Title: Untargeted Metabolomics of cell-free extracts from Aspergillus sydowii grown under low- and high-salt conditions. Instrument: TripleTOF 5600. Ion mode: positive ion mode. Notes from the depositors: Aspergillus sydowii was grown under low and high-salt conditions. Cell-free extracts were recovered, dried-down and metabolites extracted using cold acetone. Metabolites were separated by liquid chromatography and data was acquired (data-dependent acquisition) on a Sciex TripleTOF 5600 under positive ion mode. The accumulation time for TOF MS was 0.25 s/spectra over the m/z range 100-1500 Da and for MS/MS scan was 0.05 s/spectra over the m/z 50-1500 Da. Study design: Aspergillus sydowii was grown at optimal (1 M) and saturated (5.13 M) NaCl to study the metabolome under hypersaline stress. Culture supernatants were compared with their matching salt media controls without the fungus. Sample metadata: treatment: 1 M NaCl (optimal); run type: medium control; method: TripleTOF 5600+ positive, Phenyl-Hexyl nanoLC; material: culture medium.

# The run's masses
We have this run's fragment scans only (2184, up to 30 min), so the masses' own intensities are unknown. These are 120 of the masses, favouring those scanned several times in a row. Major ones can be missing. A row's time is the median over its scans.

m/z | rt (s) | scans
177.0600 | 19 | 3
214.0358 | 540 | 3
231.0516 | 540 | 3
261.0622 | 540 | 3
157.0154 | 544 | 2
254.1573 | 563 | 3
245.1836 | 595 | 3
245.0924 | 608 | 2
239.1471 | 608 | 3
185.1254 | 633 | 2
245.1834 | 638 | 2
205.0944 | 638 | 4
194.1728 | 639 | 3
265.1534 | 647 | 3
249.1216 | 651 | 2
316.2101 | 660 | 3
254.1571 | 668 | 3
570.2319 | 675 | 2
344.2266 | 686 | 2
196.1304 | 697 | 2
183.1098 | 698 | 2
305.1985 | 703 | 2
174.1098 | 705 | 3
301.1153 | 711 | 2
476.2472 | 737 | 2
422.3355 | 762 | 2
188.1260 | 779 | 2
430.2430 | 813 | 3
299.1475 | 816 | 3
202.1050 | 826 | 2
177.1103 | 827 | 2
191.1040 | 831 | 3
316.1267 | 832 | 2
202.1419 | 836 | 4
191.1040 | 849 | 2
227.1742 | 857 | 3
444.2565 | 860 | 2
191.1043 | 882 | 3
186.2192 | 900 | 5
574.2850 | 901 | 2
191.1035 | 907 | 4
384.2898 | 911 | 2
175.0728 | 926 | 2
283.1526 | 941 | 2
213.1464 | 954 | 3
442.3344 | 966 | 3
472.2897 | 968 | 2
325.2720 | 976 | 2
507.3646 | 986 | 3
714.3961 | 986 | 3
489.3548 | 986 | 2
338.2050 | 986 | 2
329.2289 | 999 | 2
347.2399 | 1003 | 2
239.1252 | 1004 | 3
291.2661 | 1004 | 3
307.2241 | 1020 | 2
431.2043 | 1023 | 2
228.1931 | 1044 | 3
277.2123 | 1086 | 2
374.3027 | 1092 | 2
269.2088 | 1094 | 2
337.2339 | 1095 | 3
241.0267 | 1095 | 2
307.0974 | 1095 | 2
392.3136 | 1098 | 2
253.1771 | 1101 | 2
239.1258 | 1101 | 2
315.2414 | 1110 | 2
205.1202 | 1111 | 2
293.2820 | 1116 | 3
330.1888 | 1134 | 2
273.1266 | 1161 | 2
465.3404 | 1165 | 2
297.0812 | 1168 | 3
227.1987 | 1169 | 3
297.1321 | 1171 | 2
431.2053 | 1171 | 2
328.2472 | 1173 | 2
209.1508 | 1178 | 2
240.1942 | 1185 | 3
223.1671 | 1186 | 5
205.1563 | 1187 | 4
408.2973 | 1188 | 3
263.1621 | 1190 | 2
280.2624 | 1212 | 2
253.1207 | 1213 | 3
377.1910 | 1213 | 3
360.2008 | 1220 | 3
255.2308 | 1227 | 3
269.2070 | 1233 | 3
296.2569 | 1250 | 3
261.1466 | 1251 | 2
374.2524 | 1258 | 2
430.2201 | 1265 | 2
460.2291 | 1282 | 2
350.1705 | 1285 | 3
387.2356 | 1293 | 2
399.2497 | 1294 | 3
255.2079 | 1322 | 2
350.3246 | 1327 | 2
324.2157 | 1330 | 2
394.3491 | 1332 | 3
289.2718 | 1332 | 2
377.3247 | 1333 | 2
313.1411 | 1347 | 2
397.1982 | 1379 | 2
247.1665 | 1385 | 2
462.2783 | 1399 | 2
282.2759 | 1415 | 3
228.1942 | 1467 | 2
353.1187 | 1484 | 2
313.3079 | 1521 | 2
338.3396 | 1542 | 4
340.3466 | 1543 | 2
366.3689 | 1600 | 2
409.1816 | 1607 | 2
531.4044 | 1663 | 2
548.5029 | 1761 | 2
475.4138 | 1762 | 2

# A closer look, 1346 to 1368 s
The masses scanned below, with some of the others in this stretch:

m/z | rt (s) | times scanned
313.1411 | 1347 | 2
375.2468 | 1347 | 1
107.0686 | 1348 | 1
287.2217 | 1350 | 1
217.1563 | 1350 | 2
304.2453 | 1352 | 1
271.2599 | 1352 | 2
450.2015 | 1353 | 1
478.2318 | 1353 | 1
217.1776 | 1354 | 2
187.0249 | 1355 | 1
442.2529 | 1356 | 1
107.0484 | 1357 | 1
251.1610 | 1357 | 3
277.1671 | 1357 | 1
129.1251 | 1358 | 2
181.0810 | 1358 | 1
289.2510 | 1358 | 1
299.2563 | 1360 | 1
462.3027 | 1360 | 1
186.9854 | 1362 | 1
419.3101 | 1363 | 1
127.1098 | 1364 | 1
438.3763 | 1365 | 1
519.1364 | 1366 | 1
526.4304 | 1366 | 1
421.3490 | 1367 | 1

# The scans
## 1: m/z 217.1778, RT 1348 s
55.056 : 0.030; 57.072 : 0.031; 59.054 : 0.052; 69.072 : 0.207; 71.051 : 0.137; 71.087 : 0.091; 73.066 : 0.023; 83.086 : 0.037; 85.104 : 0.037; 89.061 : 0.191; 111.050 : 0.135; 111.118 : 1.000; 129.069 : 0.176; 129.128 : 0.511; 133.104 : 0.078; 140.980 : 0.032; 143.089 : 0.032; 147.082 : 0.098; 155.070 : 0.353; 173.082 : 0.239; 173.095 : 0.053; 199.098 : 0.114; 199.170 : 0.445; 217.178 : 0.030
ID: C12H25O3+; most likely C12H24O3 as [M+H]+. No structure assigned. Estimated probability 0.94.
Annotated peaks: 71.051: C4H7O+; 71.087: C5H11+; 111.118: C8H15+; 129.128: C8H17O+; 199.170: C12H23O2+
Ranked candidates for C12H24O3 [M+H]+: CC(C)C(=O)OCC(C)(C)C(O)C(C)C (0.20); 3-hydroxy-2,4,4-trimethylpentyl 2-methylpropanoate, CC(C)C(=O)OCC(C)C(O)C(C)(C)C (0.03); Propanoic acid, 2-methyl-, 2-ethyl-3-hydroxyhexyl ester, CCCC(O)C(CC)COC(=O)C(C)C (0.03); none of these (0.74)

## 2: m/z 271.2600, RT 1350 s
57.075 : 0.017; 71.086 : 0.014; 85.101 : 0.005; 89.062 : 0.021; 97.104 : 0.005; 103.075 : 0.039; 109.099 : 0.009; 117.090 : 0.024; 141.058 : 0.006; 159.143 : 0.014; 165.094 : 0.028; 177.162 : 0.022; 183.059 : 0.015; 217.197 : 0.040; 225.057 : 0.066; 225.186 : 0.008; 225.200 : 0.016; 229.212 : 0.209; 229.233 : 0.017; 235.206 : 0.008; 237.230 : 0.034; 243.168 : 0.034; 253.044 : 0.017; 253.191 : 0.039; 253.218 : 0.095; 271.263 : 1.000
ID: Tentative composition C17H35O2+. A better scan would help confirm this.

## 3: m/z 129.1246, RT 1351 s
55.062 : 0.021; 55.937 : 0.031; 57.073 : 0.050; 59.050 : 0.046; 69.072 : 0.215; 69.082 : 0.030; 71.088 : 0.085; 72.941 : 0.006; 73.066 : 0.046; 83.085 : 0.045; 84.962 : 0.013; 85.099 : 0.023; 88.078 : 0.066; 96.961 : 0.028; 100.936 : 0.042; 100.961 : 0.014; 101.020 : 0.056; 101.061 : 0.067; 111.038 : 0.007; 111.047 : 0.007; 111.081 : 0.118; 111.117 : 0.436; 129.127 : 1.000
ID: By mass alone: 83.085 C6H11+.

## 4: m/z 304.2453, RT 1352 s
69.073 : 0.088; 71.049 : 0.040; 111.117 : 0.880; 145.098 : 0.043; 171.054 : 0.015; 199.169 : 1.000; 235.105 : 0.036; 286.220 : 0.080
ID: [M+NH4]+ of C16H30O4, probably 2,2,4-Trimethyl-1,3-pentadienol diisobutyrate, CC(C)C(=O)OCC(C)(C)C(OC(=O)C(C)C)C(C)C. Estimated probability 0.86. Likely class: Carboxylic acids and derivatives.
Annotated peaks: 111.117: C8H15+; 199.169: C12H23O2+
Ranked candidates for C16H30O4 [M+NH4]+: 2,2,4-Trimethyl-1,3-pentadienol diisobutyrate, CC(C)C(=O)OCC(C)(C)C(OC(=O)C(C)C)C(C)C (0.86); none of these (0.14)

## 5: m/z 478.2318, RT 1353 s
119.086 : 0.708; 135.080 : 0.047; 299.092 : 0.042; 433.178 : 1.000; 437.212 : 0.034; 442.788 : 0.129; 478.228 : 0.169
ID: Ranked ion formulas (unconfirmed): C25H37NO6P+ 0.14. Losses from the precursor: C2H7N to 433.178.

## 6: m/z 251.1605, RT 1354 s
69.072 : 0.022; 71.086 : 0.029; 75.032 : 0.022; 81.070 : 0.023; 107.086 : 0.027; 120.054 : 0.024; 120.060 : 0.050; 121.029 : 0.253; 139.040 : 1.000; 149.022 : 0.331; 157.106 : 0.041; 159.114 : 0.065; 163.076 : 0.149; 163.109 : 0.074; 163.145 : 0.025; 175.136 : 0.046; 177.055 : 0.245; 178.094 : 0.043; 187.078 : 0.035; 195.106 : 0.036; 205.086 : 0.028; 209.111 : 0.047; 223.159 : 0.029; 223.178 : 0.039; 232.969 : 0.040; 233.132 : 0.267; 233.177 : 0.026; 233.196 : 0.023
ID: C15H23O3+; most likely C15H22O3 as [M+H]+. No structure assigned. Estimated probability 0.96. Likely class: Benzene and substituted derivatives.
Annotated peaks: 121.029: C7H5O2+; 139.040: C7H7O3+; 163.076: C10H11O2+

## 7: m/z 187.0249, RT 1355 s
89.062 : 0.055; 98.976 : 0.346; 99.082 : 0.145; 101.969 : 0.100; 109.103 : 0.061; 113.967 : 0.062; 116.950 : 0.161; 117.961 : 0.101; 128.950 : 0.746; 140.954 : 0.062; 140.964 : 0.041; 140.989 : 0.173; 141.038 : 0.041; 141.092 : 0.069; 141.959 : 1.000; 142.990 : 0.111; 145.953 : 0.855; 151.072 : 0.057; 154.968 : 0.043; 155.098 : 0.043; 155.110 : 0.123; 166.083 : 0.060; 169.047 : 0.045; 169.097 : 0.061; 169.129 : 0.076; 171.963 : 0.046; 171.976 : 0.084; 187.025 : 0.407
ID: Reads as inorganic or metal-containing ion. Estimated probability 0.80.

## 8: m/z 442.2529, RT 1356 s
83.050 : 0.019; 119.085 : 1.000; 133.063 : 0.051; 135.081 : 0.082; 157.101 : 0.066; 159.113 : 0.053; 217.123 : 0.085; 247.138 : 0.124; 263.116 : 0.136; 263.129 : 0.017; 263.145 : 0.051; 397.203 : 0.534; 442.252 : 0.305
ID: Tentative composition C26H36NO5+. Estimated probability 0.56.
Annotated peaks: 119.085: C9H11+; 135.081: C9H11O+; 157.101: C12H13+; 217.123: C14H17O2+; 263.145: C19H19O+; 397.203: C24H29O5+

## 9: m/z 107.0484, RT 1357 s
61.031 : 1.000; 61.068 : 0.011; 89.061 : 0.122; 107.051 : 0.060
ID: Tentative composition C7H7O+. Possibly formed in the source. Much of the strong signal is not assigned to this ion.

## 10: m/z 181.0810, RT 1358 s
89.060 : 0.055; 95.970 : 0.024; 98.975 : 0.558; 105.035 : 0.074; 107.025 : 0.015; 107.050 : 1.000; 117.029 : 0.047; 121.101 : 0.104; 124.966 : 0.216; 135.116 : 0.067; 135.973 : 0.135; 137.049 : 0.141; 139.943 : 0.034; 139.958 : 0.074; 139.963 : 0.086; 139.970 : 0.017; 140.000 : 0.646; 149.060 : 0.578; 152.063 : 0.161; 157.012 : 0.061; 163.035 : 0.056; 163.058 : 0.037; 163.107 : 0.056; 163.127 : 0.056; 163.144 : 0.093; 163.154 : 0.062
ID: Not annotated.

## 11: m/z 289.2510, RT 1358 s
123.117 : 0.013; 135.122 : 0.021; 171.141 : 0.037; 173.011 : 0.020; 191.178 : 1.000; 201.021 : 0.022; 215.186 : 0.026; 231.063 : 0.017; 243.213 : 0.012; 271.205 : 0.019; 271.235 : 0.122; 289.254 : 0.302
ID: Ion formula C20H33O+; adduct and structure open. Estimated probability 1.00.
Annotated peaks: 191.178: C14H23+; 289.254: C20H33O+ (precursor)

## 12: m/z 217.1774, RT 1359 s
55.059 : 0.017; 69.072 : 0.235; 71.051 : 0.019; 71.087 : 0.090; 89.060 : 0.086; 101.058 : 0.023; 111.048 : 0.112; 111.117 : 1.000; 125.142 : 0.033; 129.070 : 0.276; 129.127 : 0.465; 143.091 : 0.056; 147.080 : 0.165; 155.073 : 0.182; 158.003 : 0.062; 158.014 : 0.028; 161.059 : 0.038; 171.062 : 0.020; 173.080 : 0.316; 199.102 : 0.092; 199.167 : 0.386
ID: C12H25O3+; most likely C12H24O3 as [M+H]+. No structure assigned. Estimated probability 0.94.
Annotated peaks: 69.072: C5H9+; 71.087: C5H11+; 111.117: C8H15+; 129.127: C8H17O+
Ranked candidates for C12H24O3 [M+H]+: CC(C)C(=O)OCC(C)(C)C(O)C(C)C (0.20); 3-hydroxy-2,4,4-trimethylpentyl 2-methylpropanoate, CC(C)C(=O)OCC(C)C(O)C(C)(C)C (0.03); Propanoic acid, 2-methyl-, 2-ethyl-3-hydroxyhexyl ester, CCCC(O)C(CC)COC(=O)C(C)C (0.03); none of these (0.74)

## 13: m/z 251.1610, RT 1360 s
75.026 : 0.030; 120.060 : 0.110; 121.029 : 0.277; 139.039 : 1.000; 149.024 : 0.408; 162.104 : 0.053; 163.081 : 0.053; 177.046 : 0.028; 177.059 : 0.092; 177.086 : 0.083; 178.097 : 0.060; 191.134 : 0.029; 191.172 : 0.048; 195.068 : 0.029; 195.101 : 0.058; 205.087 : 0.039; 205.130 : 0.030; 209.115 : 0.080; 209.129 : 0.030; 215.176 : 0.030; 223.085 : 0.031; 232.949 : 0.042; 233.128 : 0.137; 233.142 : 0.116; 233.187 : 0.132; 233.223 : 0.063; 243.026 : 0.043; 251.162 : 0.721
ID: C15H23O3+; most likely C15H22O3 as [M+H]+. No structure assigned. Estimated probability 0.96. Likely class: Benzene and substituted derivatives.
Annotated peaks: 121.029: C7H5O2+; 139.039: C7H7O3+; 195.101: C11H15O3+; 251.162: C15H23O3+ (precursor)

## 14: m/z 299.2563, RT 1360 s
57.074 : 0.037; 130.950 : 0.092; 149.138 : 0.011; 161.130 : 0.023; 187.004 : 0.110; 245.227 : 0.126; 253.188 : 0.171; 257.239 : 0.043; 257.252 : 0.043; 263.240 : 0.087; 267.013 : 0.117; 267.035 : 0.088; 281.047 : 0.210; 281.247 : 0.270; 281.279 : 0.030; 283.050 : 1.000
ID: C18H35O3+; most likely C18H34O3 as [M+H]+. No structure assigned. Much of the strong signal is not assigned to this ion.

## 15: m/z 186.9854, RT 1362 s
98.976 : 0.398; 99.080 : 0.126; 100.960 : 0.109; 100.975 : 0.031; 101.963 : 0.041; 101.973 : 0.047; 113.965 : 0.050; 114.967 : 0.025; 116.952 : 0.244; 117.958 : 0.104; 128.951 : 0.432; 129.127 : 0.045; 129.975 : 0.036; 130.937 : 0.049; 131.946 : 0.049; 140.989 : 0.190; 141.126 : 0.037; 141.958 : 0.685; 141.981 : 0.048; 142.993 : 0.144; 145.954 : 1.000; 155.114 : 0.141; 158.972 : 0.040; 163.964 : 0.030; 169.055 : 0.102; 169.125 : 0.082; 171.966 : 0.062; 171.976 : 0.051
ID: Reads as inorganic or metal-containing ion. Estimated probability 0.80.

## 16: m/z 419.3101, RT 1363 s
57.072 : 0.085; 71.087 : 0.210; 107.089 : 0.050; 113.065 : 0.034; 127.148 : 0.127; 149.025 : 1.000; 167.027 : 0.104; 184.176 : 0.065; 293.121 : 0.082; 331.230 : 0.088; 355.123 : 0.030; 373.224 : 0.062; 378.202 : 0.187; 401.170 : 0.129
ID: Ion formula C26H43O4+; adduct and structure open. Estimated probability 0.94. Likely class: Benzene and substituted derivatives.
Annotated peaks: 71.087: C5H11+; 127.148: C9H19+; 149.025: C8H5O3+; 331.230: C21H31O3+
Ranked candidates for C26H42O4 [M+H]+: Diisononyl phthalate, CC(C)CCCCCCOC(=O)c1ccccc1C(=O)OCCCCCCC(C)C (0.27); Octyl decyl phthalate, CCCCCCCCCCOC(=O)c1ccccc1C(=O)OCCCCCCCC (0.06); bis(2,6-dimethylheptyl) benzene-1,2-dicarboxylate, CC(C)CCCC(C)COC(=O)c1ccccc1C(=O)OCC(C)CCCC(C)C (0.06); none of these (0.61)

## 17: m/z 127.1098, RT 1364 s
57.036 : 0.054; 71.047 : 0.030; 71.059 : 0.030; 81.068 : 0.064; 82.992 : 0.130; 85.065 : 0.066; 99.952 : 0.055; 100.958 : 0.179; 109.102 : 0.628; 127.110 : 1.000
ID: Ranked ion formulas (unconfirmed): C8H15O+ 0.58. Top candidate: [M+H]+ of C8H14O. If C8H15O+: assigned ions: 109.102 C8H13+, 85.065 C5H9O+.

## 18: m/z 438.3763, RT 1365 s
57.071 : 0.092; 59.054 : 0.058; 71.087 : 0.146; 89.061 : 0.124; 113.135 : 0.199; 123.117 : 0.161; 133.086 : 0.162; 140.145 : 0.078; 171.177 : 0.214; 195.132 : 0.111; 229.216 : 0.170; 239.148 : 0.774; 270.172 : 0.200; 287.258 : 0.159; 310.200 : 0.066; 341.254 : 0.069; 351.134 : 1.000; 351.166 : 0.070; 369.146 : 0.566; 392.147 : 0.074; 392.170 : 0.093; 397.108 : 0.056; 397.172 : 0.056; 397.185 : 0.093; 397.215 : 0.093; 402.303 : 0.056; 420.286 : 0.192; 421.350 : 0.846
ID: Tentative composition C23H52NO6+. This ion alone may not settle the call.

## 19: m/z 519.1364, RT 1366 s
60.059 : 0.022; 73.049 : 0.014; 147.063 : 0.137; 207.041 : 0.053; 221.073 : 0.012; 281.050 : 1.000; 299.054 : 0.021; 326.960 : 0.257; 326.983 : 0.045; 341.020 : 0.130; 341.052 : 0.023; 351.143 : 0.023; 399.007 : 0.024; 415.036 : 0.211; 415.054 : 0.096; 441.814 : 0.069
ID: Reads as siloxane background ion. Estimated probability 0.95.

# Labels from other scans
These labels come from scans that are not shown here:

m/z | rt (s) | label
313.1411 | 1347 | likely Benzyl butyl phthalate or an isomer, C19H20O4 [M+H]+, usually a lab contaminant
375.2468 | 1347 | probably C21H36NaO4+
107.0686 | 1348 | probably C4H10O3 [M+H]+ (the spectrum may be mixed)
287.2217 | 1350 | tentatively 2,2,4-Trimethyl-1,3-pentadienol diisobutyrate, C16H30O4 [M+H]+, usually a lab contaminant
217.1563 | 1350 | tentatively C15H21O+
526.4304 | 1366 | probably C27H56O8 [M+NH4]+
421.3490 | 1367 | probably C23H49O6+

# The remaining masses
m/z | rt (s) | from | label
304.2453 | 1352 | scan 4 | likely 2,2,4-Trimethyl-1,3-pentadienol diisobutyrate, C16H30O4 [M+NH4]+, usually a lab contaminant
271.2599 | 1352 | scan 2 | tentatively C17H35O2+
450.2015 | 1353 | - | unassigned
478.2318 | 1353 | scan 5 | unassigned
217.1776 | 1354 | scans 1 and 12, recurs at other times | probably C12H24O3 [M+H]+ (perhaps background, or a peak's tail)
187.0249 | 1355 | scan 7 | probably an inorganic or metal-containing ion
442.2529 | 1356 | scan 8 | tentatively C26H36NO5+
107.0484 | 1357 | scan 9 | tentatively C7H7O+ (the spectrum may be mixed)
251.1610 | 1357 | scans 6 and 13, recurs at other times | probably C15H22O3 [M+H]+ (perhaps background, or a peak's tail)
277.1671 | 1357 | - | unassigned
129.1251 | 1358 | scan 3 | unassigned
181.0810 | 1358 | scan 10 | unassigned
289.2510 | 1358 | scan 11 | C20H33O+
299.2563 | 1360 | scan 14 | probably C18H34O3 [M+H]+ (the spectrum may be mixed)
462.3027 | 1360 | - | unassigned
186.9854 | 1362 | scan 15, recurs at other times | probably an inorganic or metal-containing ion (perhaps background, or a peak's tail)
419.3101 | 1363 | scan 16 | C26H43O4+
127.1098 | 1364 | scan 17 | unassigned
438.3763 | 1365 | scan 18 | tentatively C23H52NO6+
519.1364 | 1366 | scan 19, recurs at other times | probably a siloxane background ion (perhaps background, or a peak's tail)